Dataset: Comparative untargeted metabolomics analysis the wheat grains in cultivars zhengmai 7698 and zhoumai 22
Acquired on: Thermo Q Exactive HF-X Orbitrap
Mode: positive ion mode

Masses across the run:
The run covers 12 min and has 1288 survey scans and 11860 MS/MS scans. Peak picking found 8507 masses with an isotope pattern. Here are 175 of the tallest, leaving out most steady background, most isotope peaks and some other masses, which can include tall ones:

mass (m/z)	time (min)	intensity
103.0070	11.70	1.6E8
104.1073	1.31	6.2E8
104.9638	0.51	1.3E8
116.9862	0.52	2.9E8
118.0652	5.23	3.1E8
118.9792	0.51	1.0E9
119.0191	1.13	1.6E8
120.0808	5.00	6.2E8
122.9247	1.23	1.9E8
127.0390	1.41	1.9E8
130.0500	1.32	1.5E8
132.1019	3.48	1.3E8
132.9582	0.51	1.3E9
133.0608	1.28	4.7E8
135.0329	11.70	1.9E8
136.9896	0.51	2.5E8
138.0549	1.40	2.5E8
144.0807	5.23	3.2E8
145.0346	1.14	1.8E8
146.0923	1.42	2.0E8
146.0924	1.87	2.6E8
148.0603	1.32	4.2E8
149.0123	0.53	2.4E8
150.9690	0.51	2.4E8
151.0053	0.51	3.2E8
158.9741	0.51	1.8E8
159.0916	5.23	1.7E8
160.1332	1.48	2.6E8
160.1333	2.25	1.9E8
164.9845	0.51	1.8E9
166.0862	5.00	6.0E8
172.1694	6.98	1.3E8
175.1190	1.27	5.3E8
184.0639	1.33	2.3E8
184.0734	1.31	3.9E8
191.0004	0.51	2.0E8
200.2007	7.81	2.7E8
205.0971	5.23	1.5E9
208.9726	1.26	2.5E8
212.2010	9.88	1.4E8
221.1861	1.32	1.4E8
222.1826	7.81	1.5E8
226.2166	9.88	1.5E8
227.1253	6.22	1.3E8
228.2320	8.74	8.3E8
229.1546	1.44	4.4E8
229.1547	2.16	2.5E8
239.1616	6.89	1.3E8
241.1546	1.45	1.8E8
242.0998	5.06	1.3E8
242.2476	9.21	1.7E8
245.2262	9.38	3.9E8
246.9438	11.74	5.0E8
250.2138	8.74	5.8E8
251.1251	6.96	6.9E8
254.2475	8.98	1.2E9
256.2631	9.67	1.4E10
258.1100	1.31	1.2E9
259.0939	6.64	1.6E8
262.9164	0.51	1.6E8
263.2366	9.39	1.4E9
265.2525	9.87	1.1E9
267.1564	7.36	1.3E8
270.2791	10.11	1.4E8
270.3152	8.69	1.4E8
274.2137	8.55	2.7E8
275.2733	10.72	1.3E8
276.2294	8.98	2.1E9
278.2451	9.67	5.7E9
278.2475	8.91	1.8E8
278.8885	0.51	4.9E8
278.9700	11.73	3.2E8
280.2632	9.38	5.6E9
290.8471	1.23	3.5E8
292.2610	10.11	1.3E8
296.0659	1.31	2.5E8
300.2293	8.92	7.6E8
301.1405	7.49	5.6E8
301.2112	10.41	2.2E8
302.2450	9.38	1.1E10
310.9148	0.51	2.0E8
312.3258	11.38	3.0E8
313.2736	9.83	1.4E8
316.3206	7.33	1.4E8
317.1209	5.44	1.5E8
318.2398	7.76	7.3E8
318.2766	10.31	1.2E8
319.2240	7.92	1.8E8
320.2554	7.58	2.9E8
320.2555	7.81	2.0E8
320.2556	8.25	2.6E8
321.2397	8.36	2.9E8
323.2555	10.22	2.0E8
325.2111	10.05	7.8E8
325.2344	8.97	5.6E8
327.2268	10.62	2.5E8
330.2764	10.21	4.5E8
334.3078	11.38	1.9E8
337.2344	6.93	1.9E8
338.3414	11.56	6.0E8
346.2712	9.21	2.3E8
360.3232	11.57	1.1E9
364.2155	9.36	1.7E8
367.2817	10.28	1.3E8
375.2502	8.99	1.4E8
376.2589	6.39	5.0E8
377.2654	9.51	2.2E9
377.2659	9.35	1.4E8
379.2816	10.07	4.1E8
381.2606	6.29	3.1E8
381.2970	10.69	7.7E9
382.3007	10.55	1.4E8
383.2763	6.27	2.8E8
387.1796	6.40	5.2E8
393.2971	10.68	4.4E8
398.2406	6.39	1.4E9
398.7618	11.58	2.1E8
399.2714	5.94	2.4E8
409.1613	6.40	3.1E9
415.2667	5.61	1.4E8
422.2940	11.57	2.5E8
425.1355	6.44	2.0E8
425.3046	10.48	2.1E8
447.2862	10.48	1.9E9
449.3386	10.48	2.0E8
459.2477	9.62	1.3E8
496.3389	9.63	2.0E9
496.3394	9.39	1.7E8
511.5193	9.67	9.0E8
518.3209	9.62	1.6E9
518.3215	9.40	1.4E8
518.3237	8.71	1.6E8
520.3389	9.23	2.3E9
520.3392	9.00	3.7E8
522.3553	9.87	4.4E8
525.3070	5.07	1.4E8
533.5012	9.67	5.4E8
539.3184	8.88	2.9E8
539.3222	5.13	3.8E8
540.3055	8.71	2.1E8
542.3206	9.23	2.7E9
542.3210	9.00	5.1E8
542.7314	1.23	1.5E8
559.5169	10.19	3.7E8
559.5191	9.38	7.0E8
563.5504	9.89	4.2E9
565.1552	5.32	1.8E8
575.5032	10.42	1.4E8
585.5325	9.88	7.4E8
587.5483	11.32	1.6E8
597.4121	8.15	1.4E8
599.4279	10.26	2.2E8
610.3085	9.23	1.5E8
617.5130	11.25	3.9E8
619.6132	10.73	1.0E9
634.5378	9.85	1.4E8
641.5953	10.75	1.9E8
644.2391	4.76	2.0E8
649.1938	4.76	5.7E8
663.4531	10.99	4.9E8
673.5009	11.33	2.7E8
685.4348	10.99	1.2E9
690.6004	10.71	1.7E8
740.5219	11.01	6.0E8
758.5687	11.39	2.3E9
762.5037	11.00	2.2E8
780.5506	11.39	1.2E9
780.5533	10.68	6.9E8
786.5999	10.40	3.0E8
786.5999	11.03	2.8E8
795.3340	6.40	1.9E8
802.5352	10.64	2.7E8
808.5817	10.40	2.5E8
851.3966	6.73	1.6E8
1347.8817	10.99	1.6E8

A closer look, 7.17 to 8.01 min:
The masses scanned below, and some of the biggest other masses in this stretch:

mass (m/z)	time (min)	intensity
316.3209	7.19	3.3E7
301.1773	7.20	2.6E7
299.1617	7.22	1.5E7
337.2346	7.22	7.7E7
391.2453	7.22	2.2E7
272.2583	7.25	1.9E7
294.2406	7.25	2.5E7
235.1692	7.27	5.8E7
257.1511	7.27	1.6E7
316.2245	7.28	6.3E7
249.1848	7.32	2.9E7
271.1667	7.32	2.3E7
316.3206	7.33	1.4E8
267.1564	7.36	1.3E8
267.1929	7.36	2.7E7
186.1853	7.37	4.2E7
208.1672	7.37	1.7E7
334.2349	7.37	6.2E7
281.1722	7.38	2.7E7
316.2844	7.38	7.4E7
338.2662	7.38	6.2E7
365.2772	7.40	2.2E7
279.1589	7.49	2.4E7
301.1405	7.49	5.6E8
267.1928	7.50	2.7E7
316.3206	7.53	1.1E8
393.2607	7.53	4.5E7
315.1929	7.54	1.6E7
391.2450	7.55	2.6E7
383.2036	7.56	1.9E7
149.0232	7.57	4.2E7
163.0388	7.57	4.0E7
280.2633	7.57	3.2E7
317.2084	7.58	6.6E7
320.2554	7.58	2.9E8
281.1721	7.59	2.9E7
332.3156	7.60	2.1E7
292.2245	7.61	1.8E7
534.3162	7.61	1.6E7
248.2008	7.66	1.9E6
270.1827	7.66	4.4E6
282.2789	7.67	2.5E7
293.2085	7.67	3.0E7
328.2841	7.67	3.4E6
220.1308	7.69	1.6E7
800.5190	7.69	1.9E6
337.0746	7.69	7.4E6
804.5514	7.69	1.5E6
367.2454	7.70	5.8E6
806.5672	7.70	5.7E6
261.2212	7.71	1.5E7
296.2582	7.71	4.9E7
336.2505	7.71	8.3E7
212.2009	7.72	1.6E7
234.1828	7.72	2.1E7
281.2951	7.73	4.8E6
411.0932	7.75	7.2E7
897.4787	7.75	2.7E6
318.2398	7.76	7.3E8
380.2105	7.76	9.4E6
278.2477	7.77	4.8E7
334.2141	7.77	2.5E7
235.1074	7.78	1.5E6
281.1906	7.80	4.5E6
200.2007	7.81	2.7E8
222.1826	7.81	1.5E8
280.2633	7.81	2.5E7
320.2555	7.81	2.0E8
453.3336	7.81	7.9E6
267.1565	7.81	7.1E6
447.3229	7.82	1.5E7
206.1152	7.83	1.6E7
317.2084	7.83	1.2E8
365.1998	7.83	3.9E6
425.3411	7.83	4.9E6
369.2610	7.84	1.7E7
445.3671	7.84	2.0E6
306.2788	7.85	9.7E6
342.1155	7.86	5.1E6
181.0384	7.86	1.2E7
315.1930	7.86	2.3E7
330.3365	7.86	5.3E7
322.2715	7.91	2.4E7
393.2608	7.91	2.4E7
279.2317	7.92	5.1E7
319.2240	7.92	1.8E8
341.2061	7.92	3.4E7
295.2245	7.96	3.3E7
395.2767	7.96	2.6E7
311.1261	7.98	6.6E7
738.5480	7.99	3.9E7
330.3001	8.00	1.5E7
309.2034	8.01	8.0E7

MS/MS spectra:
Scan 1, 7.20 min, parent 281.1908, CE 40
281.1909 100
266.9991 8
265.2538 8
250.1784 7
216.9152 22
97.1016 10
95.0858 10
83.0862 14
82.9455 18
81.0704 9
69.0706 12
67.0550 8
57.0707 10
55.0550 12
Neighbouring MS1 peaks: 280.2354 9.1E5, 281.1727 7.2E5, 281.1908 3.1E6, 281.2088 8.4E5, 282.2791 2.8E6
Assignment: By mass alone: 97.1016 C7H13+, 95.0858 C7H11+, 83.0862 C6H11+, 81.0704 C6H9+, 69.0706 C5H9+, 67.0550 C5H7+, 57.0707 C4H9+, 55.0550 C4H7+.

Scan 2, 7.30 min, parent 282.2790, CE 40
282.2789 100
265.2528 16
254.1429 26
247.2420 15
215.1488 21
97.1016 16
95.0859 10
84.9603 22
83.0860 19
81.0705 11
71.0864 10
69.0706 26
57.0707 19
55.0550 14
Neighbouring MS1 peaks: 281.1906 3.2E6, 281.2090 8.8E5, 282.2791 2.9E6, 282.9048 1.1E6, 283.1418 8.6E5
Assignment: Composition C18H36NO+; not identified further. Confidence 0.99.
Peaks:
  282.2789 precursor
  265.2528 C18H33O+ loss of NH3
  247.2420 C18H31+ loss of H2O + NH3
  97.1016 C7H13+
  95.0859 C7H11+
  83.0860 C6H11+
  81.0705 C6H9+
  71.0864 C5H11+
  69.0706 C5H9+
  57.0707 C4H9+
  55.0550 C4H7+

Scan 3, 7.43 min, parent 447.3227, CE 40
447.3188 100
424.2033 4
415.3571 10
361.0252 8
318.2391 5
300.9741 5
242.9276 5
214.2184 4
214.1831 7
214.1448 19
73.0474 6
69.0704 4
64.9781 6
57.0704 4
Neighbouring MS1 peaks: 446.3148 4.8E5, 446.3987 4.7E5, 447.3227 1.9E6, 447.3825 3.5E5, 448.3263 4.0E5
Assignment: By mass alone: 69.0704 C5H9+, 57.0704 C4H9+.

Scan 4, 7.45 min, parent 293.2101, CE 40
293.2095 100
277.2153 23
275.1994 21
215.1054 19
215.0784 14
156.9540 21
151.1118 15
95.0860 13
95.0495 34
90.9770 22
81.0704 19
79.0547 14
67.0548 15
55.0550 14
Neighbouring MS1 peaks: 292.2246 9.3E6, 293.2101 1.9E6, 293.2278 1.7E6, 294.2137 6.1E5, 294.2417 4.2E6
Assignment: Neutral losses: H2O to 275.1994. By mass alone: 95.0860 C7H11+, 95.0495 C6H7O+, 81.0704 C6H9+, 79.0547 C6H7+, 67.0548 C5H7+, 55.0550 C4H7+. The spectrum may be mixed.

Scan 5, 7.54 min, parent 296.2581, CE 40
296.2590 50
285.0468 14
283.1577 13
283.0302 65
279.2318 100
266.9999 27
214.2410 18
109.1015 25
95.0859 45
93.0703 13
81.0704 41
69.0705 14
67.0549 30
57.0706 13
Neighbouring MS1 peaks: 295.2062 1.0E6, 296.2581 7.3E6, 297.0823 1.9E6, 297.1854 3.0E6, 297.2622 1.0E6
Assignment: Composition C18H34NO2+; not identified further. Confidence 0.99.
Peaks:
  296.2590 precursor
  279.2318 C18H31O2+ loss of NH3
  109.1015 C8H13+
  95.0859 C7H11+
  93.0703 C7H9+
  81.0704 C6H9+
  69.0705 C5H9+
  67.0549 C5H7+
  57.0706 C4H9+

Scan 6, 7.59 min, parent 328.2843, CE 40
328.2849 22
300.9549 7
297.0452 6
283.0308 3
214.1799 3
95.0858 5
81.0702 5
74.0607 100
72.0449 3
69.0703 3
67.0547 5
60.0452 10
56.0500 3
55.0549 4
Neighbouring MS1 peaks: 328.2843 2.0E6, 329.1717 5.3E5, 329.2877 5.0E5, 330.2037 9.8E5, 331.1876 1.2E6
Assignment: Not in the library, but it fragments like 3-hydroxyhexadecanoyl serine (CCCCCCCCCCCCCC(O)CC(=O)NC(CO)C(=O)O) offset by -31.9898 = -O2. Formula C19H37NO3, [M+H]+. Probably two oxygens fewer; the site is not known. The scaffold is a hypothesis.
Peaks:
  328.2849 precursor
  95.0858 C7H11+
  81.0702 C6H9+
  74.0607 C3H8NO+
  69.0703 C5H9+
  67.0547 C5H7+
  60.0452 C2H6NO+
  56.0500 C3H6N+
  55.0549 C4H7+

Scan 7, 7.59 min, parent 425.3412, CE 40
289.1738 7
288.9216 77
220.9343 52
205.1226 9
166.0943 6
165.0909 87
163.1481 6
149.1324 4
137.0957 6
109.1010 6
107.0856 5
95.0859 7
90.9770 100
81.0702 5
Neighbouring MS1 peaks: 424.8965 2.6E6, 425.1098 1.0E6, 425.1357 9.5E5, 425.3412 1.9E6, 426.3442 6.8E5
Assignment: Ion formula probably C29H45O2+. Some main peaks are unassigned, so the spectrum may be mixed. The spectrum may be mixed.

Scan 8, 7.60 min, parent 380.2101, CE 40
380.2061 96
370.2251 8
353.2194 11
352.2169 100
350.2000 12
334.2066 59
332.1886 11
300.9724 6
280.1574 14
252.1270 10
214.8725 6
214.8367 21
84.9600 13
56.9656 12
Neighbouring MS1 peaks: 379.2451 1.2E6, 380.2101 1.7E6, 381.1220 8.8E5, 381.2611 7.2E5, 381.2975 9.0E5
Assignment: Neutral losses: CO to 352.2169, CH2O to 350.2000, CH2O2 to 334.2066. Formula candidates: C17H34NO6S+ 0.77. The first would be C17H33NO6S as [M+H]+. Under C17H34NO6S+: assigned ions: 352.2169 C16H34NO5S+, 350.2000 C16H32NO5S+, 334.2066 C16H32NO4S+, 332.1886 C16H30NO4S+, 280.1574 C12H26NO4S+, 252.1270 C10H22NO4S+.

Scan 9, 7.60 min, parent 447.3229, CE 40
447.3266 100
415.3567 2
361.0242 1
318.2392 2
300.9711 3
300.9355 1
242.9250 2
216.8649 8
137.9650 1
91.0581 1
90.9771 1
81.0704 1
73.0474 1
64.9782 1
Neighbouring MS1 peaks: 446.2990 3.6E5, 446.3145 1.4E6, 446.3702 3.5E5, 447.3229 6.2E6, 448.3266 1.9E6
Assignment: By mass alone: 81.0704 C6H9+.

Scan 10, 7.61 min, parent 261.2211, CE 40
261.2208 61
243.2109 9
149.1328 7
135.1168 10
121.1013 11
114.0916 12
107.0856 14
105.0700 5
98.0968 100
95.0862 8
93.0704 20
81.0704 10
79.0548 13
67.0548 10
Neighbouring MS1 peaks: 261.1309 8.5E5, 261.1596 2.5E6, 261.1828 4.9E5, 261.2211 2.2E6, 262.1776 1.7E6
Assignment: Composition C18H29O+; not identified further. The spectrum may be mixed.

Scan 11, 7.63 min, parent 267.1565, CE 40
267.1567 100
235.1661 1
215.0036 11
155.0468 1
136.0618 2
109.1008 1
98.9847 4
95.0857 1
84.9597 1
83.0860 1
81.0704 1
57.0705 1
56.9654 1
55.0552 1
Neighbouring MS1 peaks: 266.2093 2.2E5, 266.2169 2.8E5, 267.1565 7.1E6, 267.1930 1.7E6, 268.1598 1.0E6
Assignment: By mass alone: 109.1008 C8H13+, 95.0857 C7H11+, 83.0860 C6H11+, 81.0704 C6H9+, 57.0705 C4H9+.

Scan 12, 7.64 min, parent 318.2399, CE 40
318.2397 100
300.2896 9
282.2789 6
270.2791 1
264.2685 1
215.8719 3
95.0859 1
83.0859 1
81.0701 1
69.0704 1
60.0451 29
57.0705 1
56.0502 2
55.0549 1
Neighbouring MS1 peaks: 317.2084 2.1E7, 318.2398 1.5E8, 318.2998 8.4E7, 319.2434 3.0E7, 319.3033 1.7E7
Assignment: Composition C18H33NNaO2+; not identified further. Another ion of the same compound would help confirm this. Confidence 0.97.
Peaks:
  318.2397 precursor
  95.0859 C7H11+
  69.0704 C5H9+
  60.0451 C2H6NO+
  57.0705 C4H9+
  56.0502 C3H6N+

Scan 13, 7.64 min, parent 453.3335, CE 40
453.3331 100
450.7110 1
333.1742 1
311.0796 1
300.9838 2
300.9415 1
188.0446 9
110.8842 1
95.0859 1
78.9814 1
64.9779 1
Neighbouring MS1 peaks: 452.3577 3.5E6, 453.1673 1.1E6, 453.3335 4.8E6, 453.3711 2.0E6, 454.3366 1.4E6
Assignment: By mass alone: 95.0859 C7H11+. Formula candidates: C23H50O6P+ 0.21.

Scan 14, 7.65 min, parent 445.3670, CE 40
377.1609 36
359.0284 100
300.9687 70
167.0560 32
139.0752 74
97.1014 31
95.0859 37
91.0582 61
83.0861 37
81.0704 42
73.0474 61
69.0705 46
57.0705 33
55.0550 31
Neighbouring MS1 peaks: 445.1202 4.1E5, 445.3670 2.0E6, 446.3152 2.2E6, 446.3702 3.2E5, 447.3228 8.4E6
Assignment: Ion formula probably C29H49O3+. This scan alone may not settle the call.

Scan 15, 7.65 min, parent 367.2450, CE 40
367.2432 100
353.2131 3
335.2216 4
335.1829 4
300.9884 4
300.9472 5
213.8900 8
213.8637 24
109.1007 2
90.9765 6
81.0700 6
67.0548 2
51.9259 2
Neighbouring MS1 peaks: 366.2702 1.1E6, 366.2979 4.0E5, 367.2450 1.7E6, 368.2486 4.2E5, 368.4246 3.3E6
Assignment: By mass alone: 109.1007 C8H13+, 81.0700 C6H9+, 67.0548 C5H7+.

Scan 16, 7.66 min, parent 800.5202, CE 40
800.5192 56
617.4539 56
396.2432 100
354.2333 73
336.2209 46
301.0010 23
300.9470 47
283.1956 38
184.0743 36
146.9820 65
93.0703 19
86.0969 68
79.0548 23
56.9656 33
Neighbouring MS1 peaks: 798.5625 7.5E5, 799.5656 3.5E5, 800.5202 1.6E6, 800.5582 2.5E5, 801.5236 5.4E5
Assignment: Ion formula probably C44H76NNaO8P+. Confidence 0.74. Class: Glycerophospholipids.
Peaks:
  800.5192 precursor
  146.9820 C2H5NaO4P+
  93.0703 C7H9+
  86.0969 C5H12N+
  79.0548 C6H7+

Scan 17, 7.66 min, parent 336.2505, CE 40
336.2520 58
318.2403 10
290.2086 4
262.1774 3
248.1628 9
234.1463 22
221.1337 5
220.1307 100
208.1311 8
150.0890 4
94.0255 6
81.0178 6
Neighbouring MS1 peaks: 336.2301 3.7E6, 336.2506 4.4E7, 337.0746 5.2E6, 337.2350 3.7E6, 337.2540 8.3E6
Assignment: Neutral losses: H2O to 318.2403. Formula candidates: C15H34N3O5+ 0.29.

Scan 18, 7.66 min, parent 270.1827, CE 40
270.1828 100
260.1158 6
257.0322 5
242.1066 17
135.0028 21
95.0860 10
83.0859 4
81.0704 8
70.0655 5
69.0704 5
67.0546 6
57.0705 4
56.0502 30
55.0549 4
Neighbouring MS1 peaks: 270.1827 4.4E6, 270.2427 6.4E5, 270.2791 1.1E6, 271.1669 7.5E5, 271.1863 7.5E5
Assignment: Composition C16H25NNaO+; not identified further. Another ion of the same compound would help confirm this. Confidence 0.94.
Peaks:
  270.1828 precursor
  95.0860 C7H11+
  83.0859 C6H11+
  81.0704 C6H9+
  70.0655 C4H8N+
  69.0704 C5H9+
  67.0546 C5H7+
  57.0705 C4H9+
  56.0502 C3H6N+
  55.0549 C4H7+

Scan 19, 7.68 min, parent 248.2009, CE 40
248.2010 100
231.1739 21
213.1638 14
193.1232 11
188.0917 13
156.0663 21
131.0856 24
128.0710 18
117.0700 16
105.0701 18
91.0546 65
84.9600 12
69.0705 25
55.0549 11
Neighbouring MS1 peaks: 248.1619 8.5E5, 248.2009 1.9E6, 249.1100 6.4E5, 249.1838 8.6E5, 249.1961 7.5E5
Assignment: Composition C16H26NO+; not identified further. Confidence 0.96.
Peaks:
  248.2010 precursor
  231.1739 C16H23O+ loss of NH3
  213.1638 C16H21+ loss of H2O + NH3
  131.0856 C10H11+
  117.0700 C9H9+
  105.0701 C8H9+
  91.0546 C7H7+
  69.0705 C5H9+
  55.0549 C4H7+
Structure candidates for C16H25NO [M+H]+, most likely first:
  39% 10-phenyldecanamide, NC(=O)CCCCCCCCCc1ccccc1
  61% other

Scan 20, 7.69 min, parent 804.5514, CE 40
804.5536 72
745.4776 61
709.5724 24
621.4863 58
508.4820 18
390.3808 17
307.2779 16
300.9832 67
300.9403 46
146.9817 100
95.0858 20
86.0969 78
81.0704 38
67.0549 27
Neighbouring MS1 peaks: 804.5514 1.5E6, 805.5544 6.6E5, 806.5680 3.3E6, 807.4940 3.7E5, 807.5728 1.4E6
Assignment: Likely formula C44H80NO8P ([M+Na]+, ion C44H80NNaO8P+). Confidence 0.90. Class: Glycerophospholipids.
Peaks:
  804.5536 precursor
  745.4776 C41H71NaO8P+ loss of C3H9N
  146.9817 C2H5NaO4P+
  95.0858 C7H11+
  86.0969 C5H12N+
  81.0704 C6H9+
  67.0549 C5H7+

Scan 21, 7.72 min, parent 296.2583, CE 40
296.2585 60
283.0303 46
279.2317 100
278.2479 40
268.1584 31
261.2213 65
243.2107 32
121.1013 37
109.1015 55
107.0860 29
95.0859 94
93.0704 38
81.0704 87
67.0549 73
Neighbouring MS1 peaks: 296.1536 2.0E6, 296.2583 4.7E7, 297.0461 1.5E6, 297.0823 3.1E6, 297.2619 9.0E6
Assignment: Composition C18H34NO2+; not identified further. Confidence 0.99.
Peaks:
  296.2585 precursor
  279.2317 C18H31O2+ loss of NH3
  278.2479 C18H32NO+ loss of H2O
  261.2213 C18H29O+ loss of H2O + NH3
  243.2107 C18H27+ loss of 2 H2O + NH3
  121.1013 C9H13+
  109.1015 C8H13+
  107.0860 C8H11+
  95.0859 C7H11+
  93.0704 C7H9+
  81.0704 C6H9+
  67.0549 C5H7+

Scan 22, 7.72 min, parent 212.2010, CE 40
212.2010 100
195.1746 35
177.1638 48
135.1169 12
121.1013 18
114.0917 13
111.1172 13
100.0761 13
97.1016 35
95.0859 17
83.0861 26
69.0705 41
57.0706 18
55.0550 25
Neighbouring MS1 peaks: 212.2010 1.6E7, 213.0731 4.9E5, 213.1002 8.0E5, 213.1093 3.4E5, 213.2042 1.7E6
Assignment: Composition C13H26NO+; not identified further. Confidence 1.00.
Peaks:
  212.2010 precursor
  195.1746 C13H23O+ loss of NH3
  177.1638 C13H21+ loss of H2O + NH3
  135.1169 C10H15+
  114.0917 C6H12NO+ loss of C7H14
  111.1172 C8H15+
  100.0761 C5H10NO+
  97.1016 C7H13+
  95.0859 C7H11+
  83.0861 C6H11+
  69.0705 C5H9+
  57.0706 C4H9+
  55.0550 C4H7+

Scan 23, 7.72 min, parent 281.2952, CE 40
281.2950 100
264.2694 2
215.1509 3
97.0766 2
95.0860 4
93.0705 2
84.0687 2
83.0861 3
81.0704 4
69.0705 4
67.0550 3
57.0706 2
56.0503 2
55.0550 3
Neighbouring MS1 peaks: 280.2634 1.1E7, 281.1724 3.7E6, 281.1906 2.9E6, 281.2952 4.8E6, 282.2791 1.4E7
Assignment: Composition C18H37N2+; not identified further. Another ion of the same compound would help confirm this. Confidence 0.91.
Peaks:
  281.2950 precursor
  264.2694 C18H34N+ loss of NH3
  97.0766 C5H9N2+
  95.0860 C7H11+
  93.0705 C7H9+
  83.0861 C6H11+
  81.0704 C6H9+
  69.0705 C5H9+
  67.0550 C5H7+
  57.0706 C4H9+
  56.0503 C3H6N+
  55.0550 C4H7+

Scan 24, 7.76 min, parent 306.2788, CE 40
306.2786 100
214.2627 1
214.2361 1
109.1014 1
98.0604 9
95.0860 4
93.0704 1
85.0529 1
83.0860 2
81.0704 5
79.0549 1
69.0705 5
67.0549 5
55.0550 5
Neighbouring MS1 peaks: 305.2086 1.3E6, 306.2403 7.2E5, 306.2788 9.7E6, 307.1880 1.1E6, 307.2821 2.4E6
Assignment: Composition C20H36NO+; not identified further. May be an in-source fragment. Confidence 0.99.
Peaks:
  306.2786 precursor
  109.1014 C8H13+
  98.0604 C5H8NO+
  95.0860 C7H11+
  93.0704 C7H9+
  83.0860 C6H11+
  81.0704 C6H9+
  79.0549 C6H7+
  69.0705 C5H9+
  67.0549 C5H7+
  55.0550 C4H7+

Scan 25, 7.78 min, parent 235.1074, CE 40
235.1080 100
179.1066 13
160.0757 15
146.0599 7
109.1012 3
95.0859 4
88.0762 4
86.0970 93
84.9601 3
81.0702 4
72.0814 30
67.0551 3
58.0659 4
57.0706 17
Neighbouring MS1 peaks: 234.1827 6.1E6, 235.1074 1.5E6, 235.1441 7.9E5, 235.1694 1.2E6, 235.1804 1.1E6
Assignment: Likely formula C12H14N2O3 ([M+H]+, ion C12H15N2O3+). The spectrum may be mixed.

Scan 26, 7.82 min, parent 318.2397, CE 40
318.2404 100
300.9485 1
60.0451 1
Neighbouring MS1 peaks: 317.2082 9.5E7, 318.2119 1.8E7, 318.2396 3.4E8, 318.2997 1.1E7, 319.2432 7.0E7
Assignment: Composition C18H33NNaO2+; not identified further. Another ion of the same compound would help confirm this. Confidence 0.97.
Peaks:
  318.2404 precursor
  60.0451 C2H6NO+

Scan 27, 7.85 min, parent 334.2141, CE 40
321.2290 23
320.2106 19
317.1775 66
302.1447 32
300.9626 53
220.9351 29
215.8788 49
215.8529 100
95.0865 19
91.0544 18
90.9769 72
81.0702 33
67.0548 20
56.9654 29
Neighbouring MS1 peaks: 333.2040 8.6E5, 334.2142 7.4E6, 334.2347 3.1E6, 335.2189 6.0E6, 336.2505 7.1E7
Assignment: By mass alone: 95.0865 C7H11+, 91.0544 C7H7+, 81.0702 C6H9+, 67.0548 C5H7+.

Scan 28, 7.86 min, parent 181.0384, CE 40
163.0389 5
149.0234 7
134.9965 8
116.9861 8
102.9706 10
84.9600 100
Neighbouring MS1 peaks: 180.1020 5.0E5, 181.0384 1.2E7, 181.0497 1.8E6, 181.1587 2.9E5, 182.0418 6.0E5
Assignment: Reads as inorganic or metal-containing ion. Confidence 0.80.

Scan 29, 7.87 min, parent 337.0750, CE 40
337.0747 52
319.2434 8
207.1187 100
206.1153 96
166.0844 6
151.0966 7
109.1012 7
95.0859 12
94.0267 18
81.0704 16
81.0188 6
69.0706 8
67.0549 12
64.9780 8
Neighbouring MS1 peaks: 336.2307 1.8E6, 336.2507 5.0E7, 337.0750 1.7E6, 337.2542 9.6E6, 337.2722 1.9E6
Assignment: By mass alone: 109.1012 C8H13+, 95.0859 C7H11+, 81.0704 C6H9+, 69.0706 C5H9+, 67.0549 C5H7+. The spectrum may be mixed.

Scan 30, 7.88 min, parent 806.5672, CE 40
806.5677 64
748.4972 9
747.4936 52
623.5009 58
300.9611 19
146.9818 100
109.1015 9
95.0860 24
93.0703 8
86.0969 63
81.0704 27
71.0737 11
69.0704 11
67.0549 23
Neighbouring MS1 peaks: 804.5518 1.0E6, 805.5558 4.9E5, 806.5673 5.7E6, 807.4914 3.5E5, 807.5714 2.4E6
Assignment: Likely formula C44H82NO8P ([M+Na]+, ion C44H82NNaO8P+). Confidence 0.82.
Peaks:
  806.5677 precursor
  747.4936 C41H73NaO8P+ loss of C3H9N
  146.9818 C2H5NaO4P+
  109.1015 C8H13+
  95.0860 C7H11+
  93.0703 C7H9+
  86.0969 C5H12N+
  81.0704 C6H9+
  69.0704 C5H9+
  67.0549 C5H7+

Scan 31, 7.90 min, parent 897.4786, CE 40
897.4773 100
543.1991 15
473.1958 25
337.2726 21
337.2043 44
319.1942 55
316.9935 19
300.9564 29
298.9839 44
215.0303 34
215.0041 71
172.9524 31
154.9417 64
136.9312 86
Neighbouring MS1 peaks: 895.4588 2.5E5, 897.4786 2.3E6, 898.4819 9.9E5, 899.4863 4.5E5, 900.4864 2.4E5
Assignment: No confident match or formula.

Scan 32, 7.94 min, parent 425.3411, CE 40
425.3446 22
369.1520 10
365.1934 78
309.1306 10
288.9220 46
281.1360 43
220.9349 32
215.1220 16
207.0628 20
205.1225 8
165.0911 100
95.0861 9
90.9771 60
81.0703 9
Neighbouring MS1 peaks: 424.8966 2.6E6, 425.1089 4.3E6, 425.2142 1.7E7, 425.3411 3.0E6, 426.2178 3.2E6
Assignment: Ion formula probably C29H45O2+. This scan alone may not settle the call. The spectrum may be mixed.

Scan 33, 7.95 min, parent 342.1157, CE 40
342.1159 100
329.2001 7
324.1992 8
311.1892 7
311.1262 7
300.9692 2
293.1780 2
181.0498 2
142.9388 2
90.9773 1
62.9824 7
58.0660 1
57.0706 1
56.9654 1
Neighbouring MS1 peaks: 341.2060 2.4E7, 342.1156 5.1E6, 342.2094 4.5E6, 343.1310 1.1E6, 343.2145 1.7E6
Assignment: By mass alone: 58.0660 C3H8N+, 57.0706 C4H9+.

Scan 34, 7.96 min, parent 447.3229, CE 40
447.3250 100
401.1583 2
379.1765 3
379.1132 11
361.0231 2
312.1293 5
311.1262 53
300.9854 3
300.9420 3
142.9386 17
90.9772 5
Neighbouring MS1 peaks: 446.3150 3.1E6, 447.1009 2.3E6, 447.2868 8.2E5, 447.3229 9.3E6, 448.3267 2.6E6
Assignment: Ion formula probably C29H44NaO2+. Another ion of the same compound would help confirm this.

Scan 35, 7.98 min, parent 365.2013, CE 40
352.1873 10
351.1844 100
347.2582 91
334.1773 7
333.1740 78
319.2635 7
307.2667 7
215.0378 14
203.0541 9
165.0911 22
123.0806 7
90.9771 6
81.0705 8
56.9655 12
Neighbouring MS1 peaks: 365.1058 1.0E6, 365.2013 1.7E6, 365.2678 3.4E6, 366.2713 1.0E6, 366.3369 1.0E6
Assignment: By mass alone: 123.0806 C8H11O+, 81.0705 C6H9+. The spectrum may be mixed.

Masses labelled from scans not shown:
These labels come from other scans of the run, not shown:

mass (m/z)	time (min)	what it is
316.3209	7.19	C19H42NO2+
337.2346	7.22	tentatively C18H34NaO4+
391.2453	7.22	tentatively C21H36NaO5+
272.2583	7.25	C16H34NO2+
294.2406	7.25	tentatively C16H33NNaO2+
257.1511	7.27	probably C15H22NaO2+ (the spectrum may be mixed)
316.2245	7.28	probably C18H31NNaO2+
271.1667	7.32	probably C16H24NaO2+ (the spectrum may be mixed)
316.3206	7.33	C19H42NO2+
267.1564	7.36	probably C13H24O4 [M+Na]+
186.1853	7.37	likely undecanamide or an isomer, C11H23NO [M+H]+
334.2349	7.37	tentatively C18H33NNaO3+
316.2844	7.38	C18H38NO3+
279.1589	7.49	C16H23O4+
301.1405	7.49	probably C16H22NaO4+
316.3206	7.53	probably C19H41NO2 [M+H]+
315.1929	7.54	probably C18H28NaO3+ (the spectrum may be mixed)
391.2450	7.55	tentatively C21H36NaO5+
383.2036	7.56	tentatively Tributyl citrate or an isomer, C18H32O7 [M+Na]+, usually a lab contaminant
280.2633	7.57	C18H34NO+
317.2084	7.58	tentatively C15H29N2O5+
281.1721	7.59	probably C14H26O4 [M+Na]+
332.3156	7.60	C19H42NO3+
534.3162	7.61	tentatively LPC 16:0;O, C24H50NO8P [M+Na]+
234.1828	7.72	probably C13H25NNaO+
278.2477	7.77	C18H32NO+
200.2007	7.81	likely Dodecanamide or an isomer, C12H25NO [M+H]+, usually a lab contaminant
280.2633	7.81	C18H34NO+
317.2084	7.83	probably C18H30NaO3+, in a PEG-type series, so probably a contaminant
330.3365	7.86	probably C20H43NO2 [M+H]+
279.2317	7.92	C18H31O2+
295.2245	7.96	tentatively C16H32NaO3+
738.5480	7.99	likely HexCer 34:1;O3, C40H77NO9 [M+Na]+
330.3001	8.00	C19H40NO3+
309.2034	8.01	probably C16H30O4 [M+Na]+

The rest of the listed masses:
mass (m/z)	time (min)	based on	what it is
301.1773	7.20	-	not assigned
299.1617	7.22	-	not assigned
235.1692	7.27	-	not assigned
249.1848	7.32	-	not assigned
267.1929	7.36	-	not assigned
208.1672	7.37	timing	probably [M+Na]+ of the molecule that gives 186.1853 (likely undecanamide or an isomer)
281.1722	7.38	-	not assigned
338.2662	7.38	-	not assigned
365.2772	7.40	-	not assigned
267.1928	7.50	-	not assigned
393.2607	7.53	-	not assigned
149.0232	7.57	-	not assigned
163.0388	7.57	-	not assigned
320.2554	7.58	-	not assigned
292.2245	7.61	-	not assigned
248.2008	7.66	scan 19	C16H26NO+
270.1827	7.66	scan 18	probably C16H25NNaO+
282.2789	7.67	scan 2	C18H36NO+
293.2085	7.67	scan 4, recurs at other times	not assigned (perhaps background, or a peak's tail)
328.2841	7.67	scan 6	probably C19H37NO3 [M+H]+
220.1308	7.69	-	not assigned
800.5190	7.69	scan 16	tentatively C44H76NNaO8P+
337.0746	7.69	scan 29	not assigned
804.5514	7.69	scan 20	probably C44H80NO8P [M+Na]+
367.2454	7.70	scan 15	not assigned
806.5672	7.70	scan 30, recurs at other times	probably C44H82NO8P [M+Na]+ (perhaps background, or a peak's tail)
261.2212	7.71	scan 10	probably C18H29O+ (the spectrum may be mixed)
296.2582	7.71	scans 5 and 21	C18H34NO2+
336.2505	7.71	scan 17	not assigned
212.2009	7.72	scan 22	C13H26NO+
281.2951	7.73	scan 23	probably C18H37N2+
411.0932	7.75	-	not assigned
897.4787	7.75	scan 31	not assigned
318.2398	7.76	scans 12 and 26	probably C18H33NNaO2+
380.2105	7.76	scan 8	not assigned
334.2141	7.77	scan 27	not assigned
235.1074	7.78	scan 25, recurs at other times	probably C12H14N2O3 [M+H]+ (the spectrum may be mixed) (perhaps background, or a peak's tail)
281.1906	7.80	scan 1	not assigned
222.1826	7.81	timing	probably [M+Na]+ of the molecule that gives 200.2007 (likely Dodecanamide or an isomer), usually a lab contaminant
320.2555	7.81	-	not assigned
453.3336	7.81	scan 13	not assigned
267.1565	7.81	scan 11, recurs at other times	not assigned (perhaps background, or a peak's tail)
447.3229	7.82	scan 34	tentatively C29H44NaO2+
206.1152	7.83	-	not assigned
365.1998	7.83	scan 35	not assigned
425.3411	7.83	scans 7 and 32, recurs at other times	tentatively C29H45O2+ (the spectrum may be mixed) (perhaps background, or a peak's tail)
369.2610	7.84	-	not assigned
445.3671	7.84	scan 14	tentatively C29H49O3+
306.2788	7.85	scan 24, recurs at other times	C20H36NO+ (perhaps background, or a peak's tail)
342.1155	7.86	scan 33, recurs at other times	not assigned (perhaps background, or a peak's tail)
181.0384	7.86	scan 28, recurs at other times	probably an inorganic or metal-containing ion (perhaps background, or a peak's tail)
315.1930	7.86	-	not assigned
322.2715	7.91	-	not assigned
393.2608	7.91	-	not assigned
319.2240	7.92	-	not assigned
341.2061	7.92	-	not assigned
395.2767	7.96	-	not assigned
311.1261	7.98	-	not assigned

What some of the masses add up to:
- At 7.37 min, 2 masses probably come from one molecule, likely undecanamide or an isomer (C11H23NO): 186.1853 [M+H]+ and 208.1672 [M+Na]+.
- At 7.81 min, 2 masses probably come from one molecule, likely Dodecanamide or an isomer (C12H25NO), usually a lab contaminant: 200.2007 [M+H]+ and 222.1826 [M+Na]+.